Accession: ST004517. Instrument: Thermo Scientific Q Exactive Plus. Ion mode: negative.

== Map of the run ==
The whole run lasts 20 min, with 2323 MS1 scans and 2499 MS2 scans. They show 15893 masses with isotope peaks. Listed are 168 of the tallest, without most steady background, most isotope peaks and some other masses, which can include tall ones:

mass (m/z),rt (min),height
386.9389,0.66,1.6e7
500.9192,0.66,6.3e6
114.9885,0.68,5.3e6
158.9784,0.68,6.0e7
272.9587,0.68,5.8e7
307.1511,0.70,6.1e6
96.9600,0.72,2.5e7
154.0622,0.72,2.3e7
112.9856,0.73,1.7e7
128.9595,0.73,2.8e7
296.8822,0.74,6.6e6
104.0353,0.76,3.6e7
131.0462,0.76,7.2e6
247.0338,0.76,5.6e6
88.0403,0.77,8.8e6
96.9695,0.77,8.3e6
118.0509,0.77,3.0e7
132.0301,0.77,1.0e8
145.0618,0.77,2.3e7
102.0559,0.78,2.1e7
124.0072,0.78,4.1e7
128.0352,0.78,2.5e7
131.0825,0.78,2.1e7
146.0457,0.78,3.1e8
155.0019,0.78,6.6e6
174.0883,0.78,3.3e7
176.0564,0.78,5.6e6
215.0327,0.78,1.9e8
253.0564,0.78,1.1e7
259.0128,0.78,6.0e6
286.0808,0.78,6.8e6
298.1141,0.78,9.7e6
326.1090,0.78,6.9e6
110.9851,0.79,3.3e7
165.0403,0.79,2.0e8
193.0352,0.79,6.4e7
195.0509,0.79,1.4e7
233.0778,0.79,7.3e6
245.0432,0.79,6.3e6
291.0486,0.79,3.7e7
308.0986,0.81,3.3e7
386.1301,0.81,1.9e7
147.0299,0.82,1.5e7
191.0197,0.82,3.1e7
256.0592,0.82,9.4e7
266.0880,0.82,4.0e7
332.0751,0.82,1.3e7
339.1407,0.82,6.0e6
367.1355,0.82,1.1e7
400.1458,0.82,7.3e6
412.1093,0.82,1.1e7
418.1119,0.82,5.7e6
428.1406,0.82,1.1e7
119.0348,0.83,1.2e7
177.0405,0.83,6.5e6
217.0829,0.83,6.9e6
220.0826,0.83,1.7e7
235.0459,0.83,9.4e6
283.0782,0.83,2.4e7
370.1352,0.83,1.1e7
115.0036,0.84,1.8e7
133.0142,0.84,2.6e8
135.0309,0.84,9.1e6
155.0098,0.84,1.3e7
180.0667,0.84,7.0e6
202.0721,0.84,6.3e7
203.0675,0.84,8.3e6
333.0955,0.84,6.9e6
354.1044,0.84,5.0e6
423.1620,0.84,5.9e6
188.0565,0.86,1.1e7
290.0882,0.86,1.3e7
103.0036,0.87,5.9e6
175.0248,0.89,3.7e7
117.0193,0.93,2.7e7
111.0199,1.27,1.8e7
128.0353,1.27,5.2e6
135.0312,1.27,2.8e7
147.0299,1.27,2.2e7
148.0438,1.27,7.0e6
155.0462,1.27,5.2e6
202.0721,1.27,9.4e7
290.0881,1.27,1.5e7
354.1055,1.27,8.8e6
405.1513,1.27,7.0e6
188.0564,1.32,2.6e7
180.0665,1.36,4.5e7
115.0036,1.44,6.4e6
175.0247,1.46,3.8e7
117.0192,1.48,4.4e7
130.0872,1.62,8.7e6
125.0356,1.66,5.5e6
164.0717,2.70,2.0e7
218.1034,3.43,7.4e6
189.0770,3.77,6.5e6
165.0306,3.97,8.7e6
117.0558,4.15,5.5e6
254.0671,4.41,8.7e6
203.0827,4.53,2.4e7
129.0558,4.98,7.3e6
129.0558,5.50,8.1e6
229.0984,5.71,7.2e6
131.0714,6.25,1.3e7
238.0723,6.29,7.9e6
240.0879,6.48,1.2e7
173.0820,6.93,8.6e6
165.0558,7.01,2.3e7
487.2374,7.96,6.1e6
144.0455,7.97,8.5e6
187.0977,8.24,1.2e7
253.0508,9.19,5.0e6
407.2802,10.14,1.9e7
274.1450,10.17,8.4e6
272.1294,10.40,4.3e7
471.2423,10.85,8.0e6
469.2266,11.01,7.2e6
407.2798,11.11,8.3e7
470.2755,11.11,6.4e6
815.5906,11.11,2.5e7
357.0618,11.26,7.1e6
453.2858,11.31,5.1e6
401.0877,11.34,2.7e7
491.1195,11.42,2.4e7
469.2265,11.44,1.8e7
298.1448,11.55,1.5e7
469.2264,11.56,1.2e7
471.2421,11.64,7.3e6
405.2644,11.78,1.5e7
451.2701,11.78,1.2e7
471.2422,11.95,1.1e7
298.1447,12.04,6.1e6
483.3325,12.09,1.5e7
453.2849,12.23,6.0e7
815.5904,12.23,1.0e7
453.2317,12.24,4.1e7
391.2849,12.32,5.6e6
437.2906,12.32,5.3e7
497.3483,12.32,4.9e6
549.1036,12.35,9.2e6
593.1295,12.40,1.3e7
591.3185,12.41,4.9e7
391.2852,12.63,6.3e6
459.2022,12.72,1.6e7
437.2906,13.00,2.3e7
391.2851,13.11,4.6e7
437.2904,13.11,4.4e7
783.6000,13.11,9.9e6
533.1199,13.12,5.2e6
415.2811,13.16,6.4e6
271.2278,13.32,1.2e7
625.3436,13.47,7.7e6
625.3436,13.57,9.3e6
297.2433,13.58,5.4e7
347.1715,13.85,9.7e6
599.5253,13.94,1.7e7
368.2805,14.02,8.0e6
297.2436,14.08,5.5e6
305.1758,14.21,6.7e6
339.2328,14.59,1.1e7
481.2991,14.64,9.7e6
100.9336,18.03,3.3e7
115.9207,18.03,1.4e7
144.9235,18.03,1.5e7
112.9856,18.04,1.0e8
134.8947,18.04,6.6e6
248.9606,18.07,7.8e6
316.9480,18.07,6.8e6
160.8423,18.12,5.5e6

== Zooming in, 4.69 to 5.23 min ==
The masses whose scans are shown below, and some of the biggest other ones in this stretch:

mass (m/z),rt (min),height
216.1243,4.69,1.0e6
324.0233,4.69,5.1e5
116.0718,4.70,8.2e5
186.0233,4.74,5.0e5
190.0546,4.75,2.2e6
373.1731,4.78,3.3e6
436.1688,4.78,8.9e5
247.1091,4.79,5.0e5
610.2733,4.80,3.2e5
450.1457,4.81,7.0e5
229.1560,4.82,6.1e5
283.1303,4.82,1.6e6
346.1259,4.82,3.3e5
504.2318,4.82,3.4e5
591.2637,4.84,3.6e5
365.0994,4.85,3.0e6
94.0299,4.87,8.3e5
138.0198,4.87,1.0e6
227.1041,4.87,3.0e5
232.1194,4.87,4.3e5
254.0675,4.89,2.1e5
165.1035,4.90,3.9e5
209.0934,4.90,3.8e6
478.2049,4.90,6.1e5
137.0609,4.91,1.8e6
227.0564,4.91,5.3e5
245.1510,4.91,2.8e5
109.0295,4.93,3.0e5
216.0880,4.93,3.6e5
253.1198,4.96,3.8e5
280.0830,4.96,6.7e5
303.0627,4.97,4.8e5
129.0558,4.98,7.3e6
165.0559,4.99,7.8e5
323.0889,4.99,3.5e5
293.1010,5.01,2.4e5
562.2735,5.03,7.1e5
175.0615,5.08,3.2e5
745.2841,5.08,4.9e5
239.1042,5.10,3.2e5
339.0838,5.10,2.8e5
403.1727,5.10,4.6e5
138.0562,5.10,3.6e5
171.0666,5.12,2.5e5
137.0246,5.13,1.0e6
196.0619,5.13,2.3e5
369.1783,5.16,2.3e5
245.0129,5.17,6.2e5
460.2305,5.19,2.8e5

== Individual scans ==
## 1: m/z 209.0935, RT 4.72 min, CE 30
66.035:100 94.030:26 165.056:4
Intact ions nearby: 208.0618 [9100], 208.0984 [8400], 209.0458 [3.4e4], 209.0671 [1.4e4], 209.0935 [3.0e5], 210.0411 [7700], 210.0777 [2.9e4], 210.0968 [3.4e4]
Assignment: C10H13N2O3-; most likely C10H14N2O3 as [M-H]-. No structure assigned. Likely class: Carboxylic acids and derivatives.
Peaks:
  66.035 = C4H4N- (C6H9NO3 lost)
  94.030 = C5H4NO- (C5H9NO2 lost)
  165.056 = C9H9O3- (CH4N2 lost)
Possible structures for C10H14N2O3 [M-H]- (probability):
  40% 3-methyl-2-(1H-pyrrole-2-carbonylamino)butanoic acid, CC(C)C(NC(=O)c1ccc[nH]1)C(=O)O
  5% 1-(6-hydroxy-3-pyridyl)-4-(methylamino)butan-1-one, CNCCCC(=O)c1ccc(O)nc1O
  3% CC(C)C(N)C(=O)n1cccc1C(=O)O (in silico)
  52% something else

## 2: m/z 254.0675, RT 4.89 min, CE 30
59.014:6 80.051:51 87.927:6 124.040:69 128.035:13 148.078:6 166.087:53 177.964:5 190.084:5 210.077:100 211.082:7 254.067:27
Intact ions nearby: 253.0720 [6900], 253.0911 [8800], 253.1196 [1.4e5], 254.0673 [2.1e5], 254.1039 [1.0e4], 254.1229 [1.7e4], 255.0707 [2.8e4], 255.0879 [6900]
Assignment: C11H12NO6-; most likely C11H13NO6 as [M-H]-. No structure assigned.
Peaks:
  59.014 = C2H3O2- (C9H9NO4 lost)
  80.051 = C5H6N- (C6H6O6 lost)
  124.040 = C6H6NO2- (C5H6O4 lost)
  128.035 = C5H6NO3- (C6H6O3 lost)
  166.087 = C9H12NO2- (C2O4 lost)
  210.077 = C10H12NO4- (CO2 lost)
  254.067 = precursor

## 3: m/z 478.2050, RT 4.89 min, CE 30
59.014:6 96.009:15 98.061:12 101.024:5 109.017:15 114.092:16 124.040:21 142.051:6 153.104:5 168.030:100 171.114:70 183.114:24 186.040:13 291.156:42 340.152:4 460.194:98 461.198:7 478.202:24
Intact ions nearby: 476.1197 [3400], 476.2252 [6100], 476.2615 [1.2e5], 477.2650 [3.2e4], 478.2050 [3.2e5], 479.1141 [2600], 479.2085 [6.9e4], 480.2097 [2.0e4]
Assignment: C19H32N3O11-; most likely C19H33N3O11 as [M-H]-. No structure assigned.
Peaks:
  59.014 = C2H3O2-
  96.009 = C4H2NO2-
  98.061 = C5H8NO-
  101.024 = C4H5O3-
  109.017 = C5H3NO2-•
  114.092 = C6H12NO-
  124.040 = C6H6NO2-
  142.051 = C6H8NO3-
  153.104 = C8H13N2O-
  168.030 = C7H6NO4-
  171.114 = C8H15N2O2-
  183.114 = C9H15N2O2-
  186.040 = C7H8NO5-
  291.156 = C12H23N2O6- (C7H9NO5 lost)
  340.152 = C15H22N3O6- (C4H10O5 lost)
  460.194 = C19H30N3O10- (H2O lost)
  478.202 = precursor

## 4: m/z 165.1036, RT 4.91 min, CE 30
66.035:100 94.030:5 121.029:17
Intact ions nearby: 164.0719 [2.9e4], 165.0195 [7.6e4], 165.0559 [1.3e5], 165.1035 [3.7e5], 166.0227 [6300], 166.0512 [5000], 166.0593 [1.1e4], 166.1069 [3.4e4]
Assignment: C9H13N2O-; most likely C9H14N2O as [M-H]-. No structure assigned.
Peaks:
  66.035 = C4H4N- (C5H9NO lost)
  94.030 = C5H4NO- (C4H9N lost)

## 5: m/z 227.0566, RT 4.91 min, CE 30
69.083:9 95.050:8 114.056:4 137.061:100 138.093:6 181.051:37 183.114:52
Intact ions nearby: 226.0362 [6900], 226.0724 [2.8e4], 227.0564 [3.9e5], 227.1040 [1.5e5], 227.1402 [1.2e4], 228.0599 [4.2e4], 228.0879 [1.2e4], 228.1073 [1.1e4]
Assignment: The ion is C10H11O6-.
Peaks:
  95.050 = C6H7O- (C4H4O5 lost)
  137.061 = C8H9O2- (C2H2O4 lost)
  181.051 = C9H9O4- (CH2O2 lost)

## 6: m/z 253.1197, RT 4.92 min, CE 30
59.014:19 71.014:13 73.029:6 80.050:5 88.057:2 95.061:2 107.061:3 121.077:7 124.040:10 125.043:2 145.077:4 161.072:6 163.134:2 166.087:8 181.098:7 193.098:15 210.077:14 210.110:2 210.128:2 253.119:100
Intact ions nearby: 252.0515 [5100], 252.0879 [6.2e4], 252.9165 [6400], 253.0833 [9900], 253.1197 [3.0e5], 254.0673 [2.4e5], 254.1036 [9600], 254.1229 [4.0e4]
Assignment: Tentative composition C12H17N2O4-.
Peaks:
  59.014 = C2H3O2- (C10H14N2O2 lost)
  71.014 = C3H3O2- (C9H14N2O2 lost)
  73.029 = C3H5O2- (C9H12N2O2 lost)
  80.050 = C5H6N- (C7H11NO4 lost)
  95.061 = C5H7N2- (C7H10O4 lost)
  107.061 = C6H7N2- (C6H10O4 lost)
  121.077 = C7H9N2- (C5H8O4 lost)
  124.040 = C6H6NO2- (C6H11NO2 lost)
  145.077 = C9H9N2- (C3H8O4 lost)
  161.072 = C9H9N2O- (C3H8O3 lost)
  166.087 = C9H12NO2- (C3H5NO2 lost)
  181.098 = C9H13N2O2- (C3H4O2 lost)
  193.098 = C10H13N2O2- (C2H4O2 lost)
  210.077 = C10H12NO4- (C2H5N lost)
  253.119 = precursor

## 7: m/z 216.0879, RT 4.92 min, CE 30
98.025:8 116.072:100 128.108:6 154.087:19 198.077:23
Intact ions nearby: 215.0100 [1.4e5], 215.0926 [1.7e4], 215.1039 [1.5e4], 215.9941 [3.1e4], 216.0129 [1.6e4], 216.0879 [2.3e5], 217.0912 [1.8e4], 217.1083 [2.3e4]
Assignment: The ion is C9H14NO5-.
Peaks:
  98.025 = C4H4NO2- (C5H10O3 lost)
  116.072 = C5H10NO2- (C4H4O3 lost)
  128.108 = C7H14NO- (C2O4 lost)
  154.087 = C8H12NO2- (CH2O3 lost)
  198.077 = C9H12NO4- (H2O lost)

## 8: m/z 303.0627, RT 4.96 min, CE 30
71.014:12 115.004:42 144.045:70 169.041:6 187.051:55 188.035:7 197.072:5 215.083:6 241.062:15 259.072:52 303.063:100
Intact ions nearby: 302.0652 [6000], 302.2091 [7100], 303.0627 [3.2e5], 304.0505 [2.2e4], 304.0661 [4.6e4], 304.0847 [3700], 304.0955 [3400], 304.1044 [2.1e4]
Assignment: C14H11N2O6-; most likely C14H12N2O6 as [M-H]-. No structure assigned.
Peaks:
  71.014 = C3H3O2-
  115.004 = C4H3O4- (C10H8N2O2 lost)
  144.045 = C9H6NO- (C5H5NO5 lost)
  187.051 = C10H7N2O2- (C4H4O4 lost)
  188.035 = C10H6NO3- (C4H5NO3 lost)
  197.072 = C12H9N2O- (C2H2O5 lost)
  215.083 = C12H11N2O2- (C2O4 lost)
  241.062 = C13H9N2O3- (CH2O3 lost)
  259.072 = C13H11N2O4- (CO2 lost)
  303.063 = precursor
Possible structures for C14H12N2O6 [M-H]- (probability):
  13% O=C(O)CC(NC(=O)c1nc2ccccc2cc1O)C(=O)O (in silico)
  9% 2-(2-oxo-1,2-dihydroquinoline-4-carboxamido)succinic acid, O=C(O)CC(NC(=O)c1cc(O)nc2ccccc12)C(=O)O
  78% something else

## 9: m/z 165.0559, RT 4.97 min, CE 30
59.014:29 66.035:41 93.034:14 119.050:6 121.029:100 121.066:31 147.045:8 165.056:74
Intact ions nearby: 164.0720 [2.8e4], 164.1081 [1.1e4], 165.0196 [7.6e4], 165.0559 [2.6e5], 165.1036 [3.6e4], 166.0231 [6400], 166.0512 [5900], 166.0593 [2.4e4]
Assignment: The ion is C9H9O3-.
Peaks:
  59.014 = C2H3O2- (C7H6O lost)
  93.034 = C6H5O- (C3H4O2 lost)
  119.050 = C8H7O- (CH2O2 lost)
  121.029 = C7H5O2- (C2H4O lost)
  121.066 = C8H9O- (CO2 lost)
  147.045 = C9H7O2- (H2O lost)
  165.056 = precursor

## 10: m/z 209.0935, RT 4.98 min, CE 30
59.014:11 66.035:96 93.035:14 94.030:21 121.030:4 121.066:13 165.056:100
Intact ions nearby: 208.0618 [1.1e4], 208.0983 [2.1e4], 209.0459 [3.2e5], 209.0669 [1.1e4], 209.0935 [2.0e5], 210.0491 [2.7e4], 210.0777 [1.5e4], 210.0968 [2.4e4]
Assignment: Tentative composition C10H13N2O3-. The spectrum may be mixed.
Peaks:
  59.014 = C2H3O2- (C8H10N2O lost)
  66.035 = C4H4N- (C6H9NO3 lost)
  93.035 = C6H5O- (C4H8N2O2 lost)
  94.030 = C5H4NO- (C5H9NO2 lost)
  121.030 = C7H5O2- (C3H8N2O lost)
  121.066 = C8H9O- (C2H4N2O2 lost)
  165.056 = C9H9O3- (CH4N2 lost)

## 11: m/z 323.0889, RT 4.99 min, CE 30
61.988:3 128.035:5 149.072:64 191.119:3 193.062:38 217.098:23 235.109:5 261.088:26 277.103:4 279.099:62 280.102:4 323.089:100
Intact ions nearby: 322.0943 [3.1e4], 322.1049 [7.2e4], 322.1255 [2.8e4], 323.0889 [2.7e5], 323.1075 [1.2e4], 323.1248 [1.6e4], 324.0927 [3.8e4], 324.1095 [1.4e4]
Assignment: Tentative composition C14H15N2O7-. This ion alone may not settle the call.
Peaks:
  128.035 = C5H6NO3- (C9H9NO4 lost)
  149.072 = C8H9N2O- (C6H6O6 lost)
  191.119 = C11H15N2O- (C3O6 lost)
  193.062 = C9H9N2O3- (C5H6O4 lost)
  217.098 = C12H13N2O2- (C2H2O5 lost)
  235.109 = C12H15N2O3- (C2O4 lost)
  261.088 = C13H13N2O4- (CH2O3 lost)
  279.099 = C13H15N2O5- (CO2 lost)
  323.089 = precursor

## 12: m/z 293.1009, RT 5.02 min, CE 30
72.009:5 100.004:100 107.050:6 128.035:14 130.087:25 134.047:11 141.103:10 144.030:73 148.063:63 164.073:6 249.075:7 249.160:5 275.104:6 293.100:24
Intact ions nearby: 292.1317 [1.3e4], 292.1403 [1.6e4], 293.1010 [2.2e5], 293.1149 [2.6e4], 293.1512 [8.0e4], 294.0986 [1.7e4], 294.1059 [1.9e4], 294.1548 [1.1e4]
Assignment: The ion is C11H13N6O4-.
Peaks:
  72.009 = C2H2NO2-
  100.004 = C3H2NO3- (C8H11N5O lost)
  107.050 = C7H7O- (C4H6N6O3 lost)
  128.035 = C5H6NO3- (C6H7N5O lost)
  134.047 = C5H4N5- (C6H9NO4 lost)
  144.030 = C5H6NO4- (C6H7N5 lost)
  148.063 = C6H6N5- (C5H7NO4 lost)
  249.075 = C9H9N6O3- (C2H4O lost)
  293.100 = precursor

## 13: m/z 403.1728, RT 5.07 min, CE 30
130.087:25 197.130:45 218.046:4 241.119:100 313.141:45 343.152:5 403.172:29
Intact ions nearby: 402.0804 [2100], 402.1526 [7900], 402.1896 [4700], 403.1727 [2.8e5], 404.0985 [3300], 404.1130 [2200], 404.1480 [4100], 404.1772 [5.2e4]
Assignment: C17H27N2O9-; most likely C17H28N2O9 as [M-H]-. No structure assigned. Likely class: Carboxylic acids and derivatives.
Peaks:
  130.087 = C6H12NO2-
  197.130 = C10H17N2O2-
  218.046 = C11H8NO4-
  241.119 = C11H17N2O4- (C6H10O5 lost)
  313.141 = C14H21N2O6- (C3H6O3 lost)
  403.172 = precursor
Possible structures for C17H28N2O9 [M-H]- (probability):
  5% CC(C)CC(NC(=O)C1CCC(=O)N1CC1(O)OC(CO)C(O)C1O)C(=O)O (in silico)
  5% CCC(C)C(NC(=O)C1CCC(=O)N1CC1(O)OC(CO)C(O)C1O)C(=O)O (in silico)
  90% something else

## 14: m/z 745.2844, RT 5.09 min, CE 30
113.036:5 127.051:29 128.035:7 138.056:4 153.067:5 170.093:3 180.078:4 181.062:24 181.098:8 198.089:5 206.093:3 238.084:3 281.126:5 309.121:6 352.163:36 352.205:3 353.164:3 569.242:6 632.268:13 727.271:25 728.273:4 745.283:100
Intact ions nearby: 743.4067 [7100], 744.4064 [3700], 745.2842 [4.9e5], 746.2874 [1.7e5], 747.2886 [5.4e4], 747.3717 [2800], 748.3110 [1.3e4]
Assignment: Mass differences fit H2O to 727.271. No confident formula. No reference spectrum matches.

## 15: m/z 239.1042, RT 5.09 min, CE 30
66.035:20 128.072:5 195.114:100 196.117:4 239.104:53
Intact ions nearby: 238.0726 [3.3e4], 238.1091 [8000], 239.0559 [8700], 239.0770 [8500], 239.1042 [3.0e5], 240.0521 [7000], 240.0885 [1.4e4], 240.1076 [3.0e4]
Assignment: C11H15N2O4-; most likely C11H16N2O4 as [M-H]-. No structure assigned.
Peaks:
  66.035 = C4H4N- (C7H11NO4 lost)
  128.072 = C6H10NO2- (C5H5NO2 lost)
  195.114 = C10H15N2O2- (CO2 lost)
  239.104 = precursor
Possible structures for C11H16N2O4 [M-H]- (probability):
  17% NC(CCCCn1cccc1C(=O)O)C(=O)O (in silico)
  83% something else

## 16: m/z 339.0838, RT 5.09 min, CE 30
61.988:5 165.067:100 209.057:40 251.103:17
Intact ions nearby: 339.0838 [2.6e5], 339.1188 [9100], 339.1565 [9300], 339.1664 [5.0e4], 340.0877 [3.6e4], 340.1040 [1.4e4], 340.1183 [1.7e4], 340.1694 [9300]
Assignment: Ion C14H15N2O8-; neutral C14H16N2O8, RDBE 8; structure open.
Peaks:
  165.067 = C8H9N2O2- (C6H6O6 lost)
  209.057 = C9H9N2O4- (C5H6O4 lost)
  251.103 = C12H15N2O4- (C2O4 lost)

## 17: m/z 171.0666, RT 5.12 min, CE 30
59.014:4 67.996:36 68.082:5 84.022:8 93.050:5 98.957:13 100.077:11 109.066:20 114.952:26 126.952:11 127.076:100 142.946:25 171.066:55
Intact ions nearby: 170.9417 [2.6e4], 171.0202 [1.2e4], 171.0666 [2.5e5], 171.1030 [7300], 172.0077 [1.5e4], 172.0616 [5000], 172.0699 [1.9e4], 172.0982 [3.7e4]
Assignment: C8H11O4-; most likely C8H12O4 as [M-H]-. No structure assigned.

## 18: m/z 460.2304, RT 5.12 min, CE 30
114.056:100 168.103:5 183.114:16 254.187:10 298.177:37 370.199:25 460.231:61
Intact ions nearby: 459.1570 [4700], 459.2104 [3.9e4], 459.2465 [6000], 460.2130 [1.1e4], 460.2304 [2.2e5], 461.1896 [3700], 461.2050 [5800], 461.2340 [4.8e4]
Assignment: C20H34N3O9-; most likely C20H35N3O9 as [M-H]-. No structure assigned. Likely class: Carboxylic acids and derivatives.
Peaks:
  114.056 = C5H8NO2-
  168.103 = C9H14NO2-
  183.114 = C9H15N2O2-
  254.187 = C13H24N3O2-
  298.177 = C14H24N3O4- (C6H10O5 lost)
  370.199 = C17H28N3O6- (C3H6O3 lost)
  460.231 = precursor
Possible structures for C20H35N3O9 [M-H]- (probability):
  4% CC(C)CC(NCC(=O)C(O)C(O)C(O)CO)C(=O)NC(C)C(=O)N1CCCC1C(=O)O (in silico)
  4% CCC(C)C(NCC(=O)C(O)C(O)C(O)CO)C(=O)NC(C)C(=O)N1CCCC1C(=O)O (in silico)
  4% CCC(C)C(NC(=O)C(C)NCC(=O)C(O)C(O)C(O)CO)C(=O)N1CCCC1C(=O)O (in silico)
  3% CC(C)CC(NC(=O)C(C)NCC(=O)C(O)C(O)C(O)CO)C(=O)N1CCCC1C(=O)O (in silico)
  85% something else

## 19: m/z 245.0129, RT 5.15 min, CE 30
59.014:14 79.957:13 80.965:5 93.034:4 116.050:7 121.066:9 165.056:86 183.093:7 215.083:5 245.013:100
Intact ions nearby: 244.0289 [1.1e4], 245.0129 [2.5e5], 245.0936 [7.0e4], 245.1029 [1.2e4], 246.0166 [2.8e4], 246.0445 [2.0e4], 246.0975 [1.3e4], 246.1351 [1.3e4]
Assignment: C9H9O6S-; most likely C9H10O6S as [M-H]-. No structure assigned.
Peaks:
  59.014 = C2H3O2- (C7H6O4S lost)
  80.965 = HO3S- (C9H8O3 lost)
  93.034 = C6H5O- (C3H4O5S lost)
  121.066 = C8H9O- (CO5S lost)
  165.056 = C9H9O3- (SO3 lost)
  245.013 = precursor
Possible structures for C9H10O6S [M-H]- (probability):
  13% 2-[4-(sulfooxy)phenyl]propanoic acid, CC(C(=O)O)c1ccc(OS(=O)(=O)O)cc1
  12% 3-[4-(sulfooxy)phenyl]propanoic acid, O=C(O)CCc1ccc(OS(=O)(=O)O)cc1
  11% 3-(3-Hydroxyphenyl)propionic acid sulfate, O=C(O)CCc1cccc(OS(=O)(=O)O)c1
  64% something else

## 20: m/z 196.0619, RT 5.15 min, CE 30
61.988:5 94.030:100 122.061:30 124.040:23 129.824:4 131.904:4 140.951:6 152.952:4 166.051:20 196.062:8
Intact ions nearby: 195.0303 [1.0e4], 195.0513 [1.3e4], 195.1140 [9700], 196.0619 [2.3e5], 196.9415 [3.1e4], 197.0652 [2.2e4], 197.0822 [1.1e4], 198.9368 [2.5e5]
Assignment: C9H10NO4-; most likely C9H11NO4 as [M-H]-. No structure assigned.
Peaks:
  94.030 = C5H4NO- (C4H6O3 lost)
  122.061 = C7H8NO- (C2H2O3 lost)
  124.040 = C6H6NO2- (C3H4O2 lost)
  166.051 = C8H8NO3- (CH2O lost)
  196.062 = precursor
Possible structures for C9H11NO4 [M-H]- (probability):
  6% alapyridaine, CC(C(=O)[O-])[n+]1cc(O)ccc1CO
  3% 2-[2-formyl-5-(hydroxymethyl)pyrrol-1-yl]propanoic acid, CC(C(=O)O)n1c(C=O)ccc1CO (in silico)
  3% CCn1cc(C(=O)O)c(=O)cc1CO (in silico)
  88% something else

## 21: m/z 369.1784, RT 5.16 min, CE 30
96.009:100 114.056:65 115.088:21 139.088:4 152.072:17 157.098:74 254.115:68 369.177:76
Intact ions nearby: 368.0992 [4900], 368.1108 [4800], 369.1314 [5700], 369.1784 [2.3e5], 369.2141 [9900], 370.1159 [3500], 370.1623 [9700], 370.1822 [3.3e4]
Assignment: The ion is C16H25N4O6-.
Peaks:
  96.009 = C4H2NO2-
  114.056 = C5H8NO2-
  115.088 = C5H11N2O-
  139.088 = C7H11N2O-
  152.072 = C8H10NO2-
  157.098 = C7H13N2O2-
  254.115 = C11H16N3O4- (C5H9NO2 lost)
  369.177 = precursor

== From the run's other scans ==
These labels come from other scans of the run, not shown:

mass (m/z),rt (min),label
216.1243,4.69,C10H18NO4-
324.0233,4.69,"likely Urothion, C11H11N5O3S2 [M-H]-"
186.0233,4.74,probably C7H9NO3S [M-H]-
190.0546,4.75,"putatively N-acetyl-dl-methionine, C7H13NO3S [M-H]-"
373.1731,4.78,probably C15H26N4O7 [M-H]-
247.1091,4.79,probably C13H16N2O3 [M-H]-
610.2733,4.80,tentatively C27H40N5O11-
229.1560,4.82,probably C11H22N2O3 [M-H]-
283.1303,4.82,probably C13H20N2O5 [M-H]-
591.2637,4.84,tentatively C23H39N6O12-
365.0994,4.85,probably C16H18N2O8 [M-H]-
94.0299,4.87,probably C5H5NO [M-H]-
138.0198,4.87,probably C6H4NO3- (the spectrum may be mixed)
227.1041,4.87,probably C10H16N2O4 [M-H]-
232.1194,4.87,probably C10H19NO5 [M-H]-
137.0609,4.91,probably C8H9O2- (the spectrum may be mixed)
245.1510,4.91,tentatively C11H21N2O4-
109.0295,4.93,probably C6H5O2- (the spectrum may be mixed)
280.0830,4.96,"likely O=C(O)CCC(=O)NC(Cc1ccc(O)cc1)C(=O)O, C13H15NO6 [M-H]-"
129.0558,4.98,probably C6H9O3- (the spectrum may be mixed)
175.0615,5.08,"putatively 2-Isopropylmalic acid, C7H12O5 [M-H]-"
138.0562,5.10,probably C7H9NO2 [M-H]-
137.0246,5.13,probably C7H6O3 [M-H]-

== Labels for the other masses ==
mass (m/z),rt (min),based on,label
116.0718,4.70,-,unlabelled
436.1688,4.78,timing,probably [M+NO3]- of the molecule that gives 373.1731 (C15H26N4O7)
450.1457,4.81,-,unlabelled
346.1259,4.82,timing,probably [M+NO3]- of the molecule that gives 283.1303 (C13H20N2O5)
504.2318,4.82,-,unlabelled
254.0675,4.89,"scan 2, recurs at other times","probably C11H13NO6 [M-H]- (perhaps background, or a peak's tail)"
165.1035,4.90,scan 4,probably C9H14N2O [M-H]-
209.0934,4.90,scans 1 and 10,probably C10H14N2O3 [M-H]-
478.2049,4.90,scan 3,probably C19H33N3O11 [M-H]-
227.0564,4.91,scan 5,C10H11O6-
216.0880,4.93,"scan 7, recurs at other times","C9H14NO5- (perhaps background, or a peak's tail)"
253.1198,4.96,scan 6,tentatively C12H17N2O4-
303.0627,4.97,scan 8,probably C14H12N2O6 [M-H]-
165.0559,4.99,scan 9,C9H9O3-
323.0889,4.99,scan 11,tentatively C14H15N2O7-
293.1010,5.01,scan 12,C11H13N6O4-
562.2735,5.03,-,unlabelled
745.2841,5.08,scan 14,unlabelled
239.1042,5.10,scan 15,probably C11H16N2O4 [M-H]-
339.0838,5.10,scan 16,C14H15N2O8-
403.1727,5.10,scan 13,probably C17H28N2O9 [M-H]-
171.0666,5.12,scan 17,probably C8H12O4 [M-H]-
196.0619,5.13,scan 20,probably C9H11NO4 [M-H]-
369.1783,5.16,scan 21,C16H25N4O6-
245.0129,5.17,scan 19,probably C9H10O6S [M-H]-
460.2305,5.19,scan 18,probably C20H35N3O9 [M-H]-

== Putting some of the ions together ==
- At 4.78 min, 2 masses probably come from one molecule, C15H26N4O7: 373.1731 [M-H]- and 436.1688 [M+NO3]-.
- At 4.82 min, 2 masses probably come from one molecule, C13H20N2O5: 283.1303 [M-H]- and 346.1259 [M+NO3]-.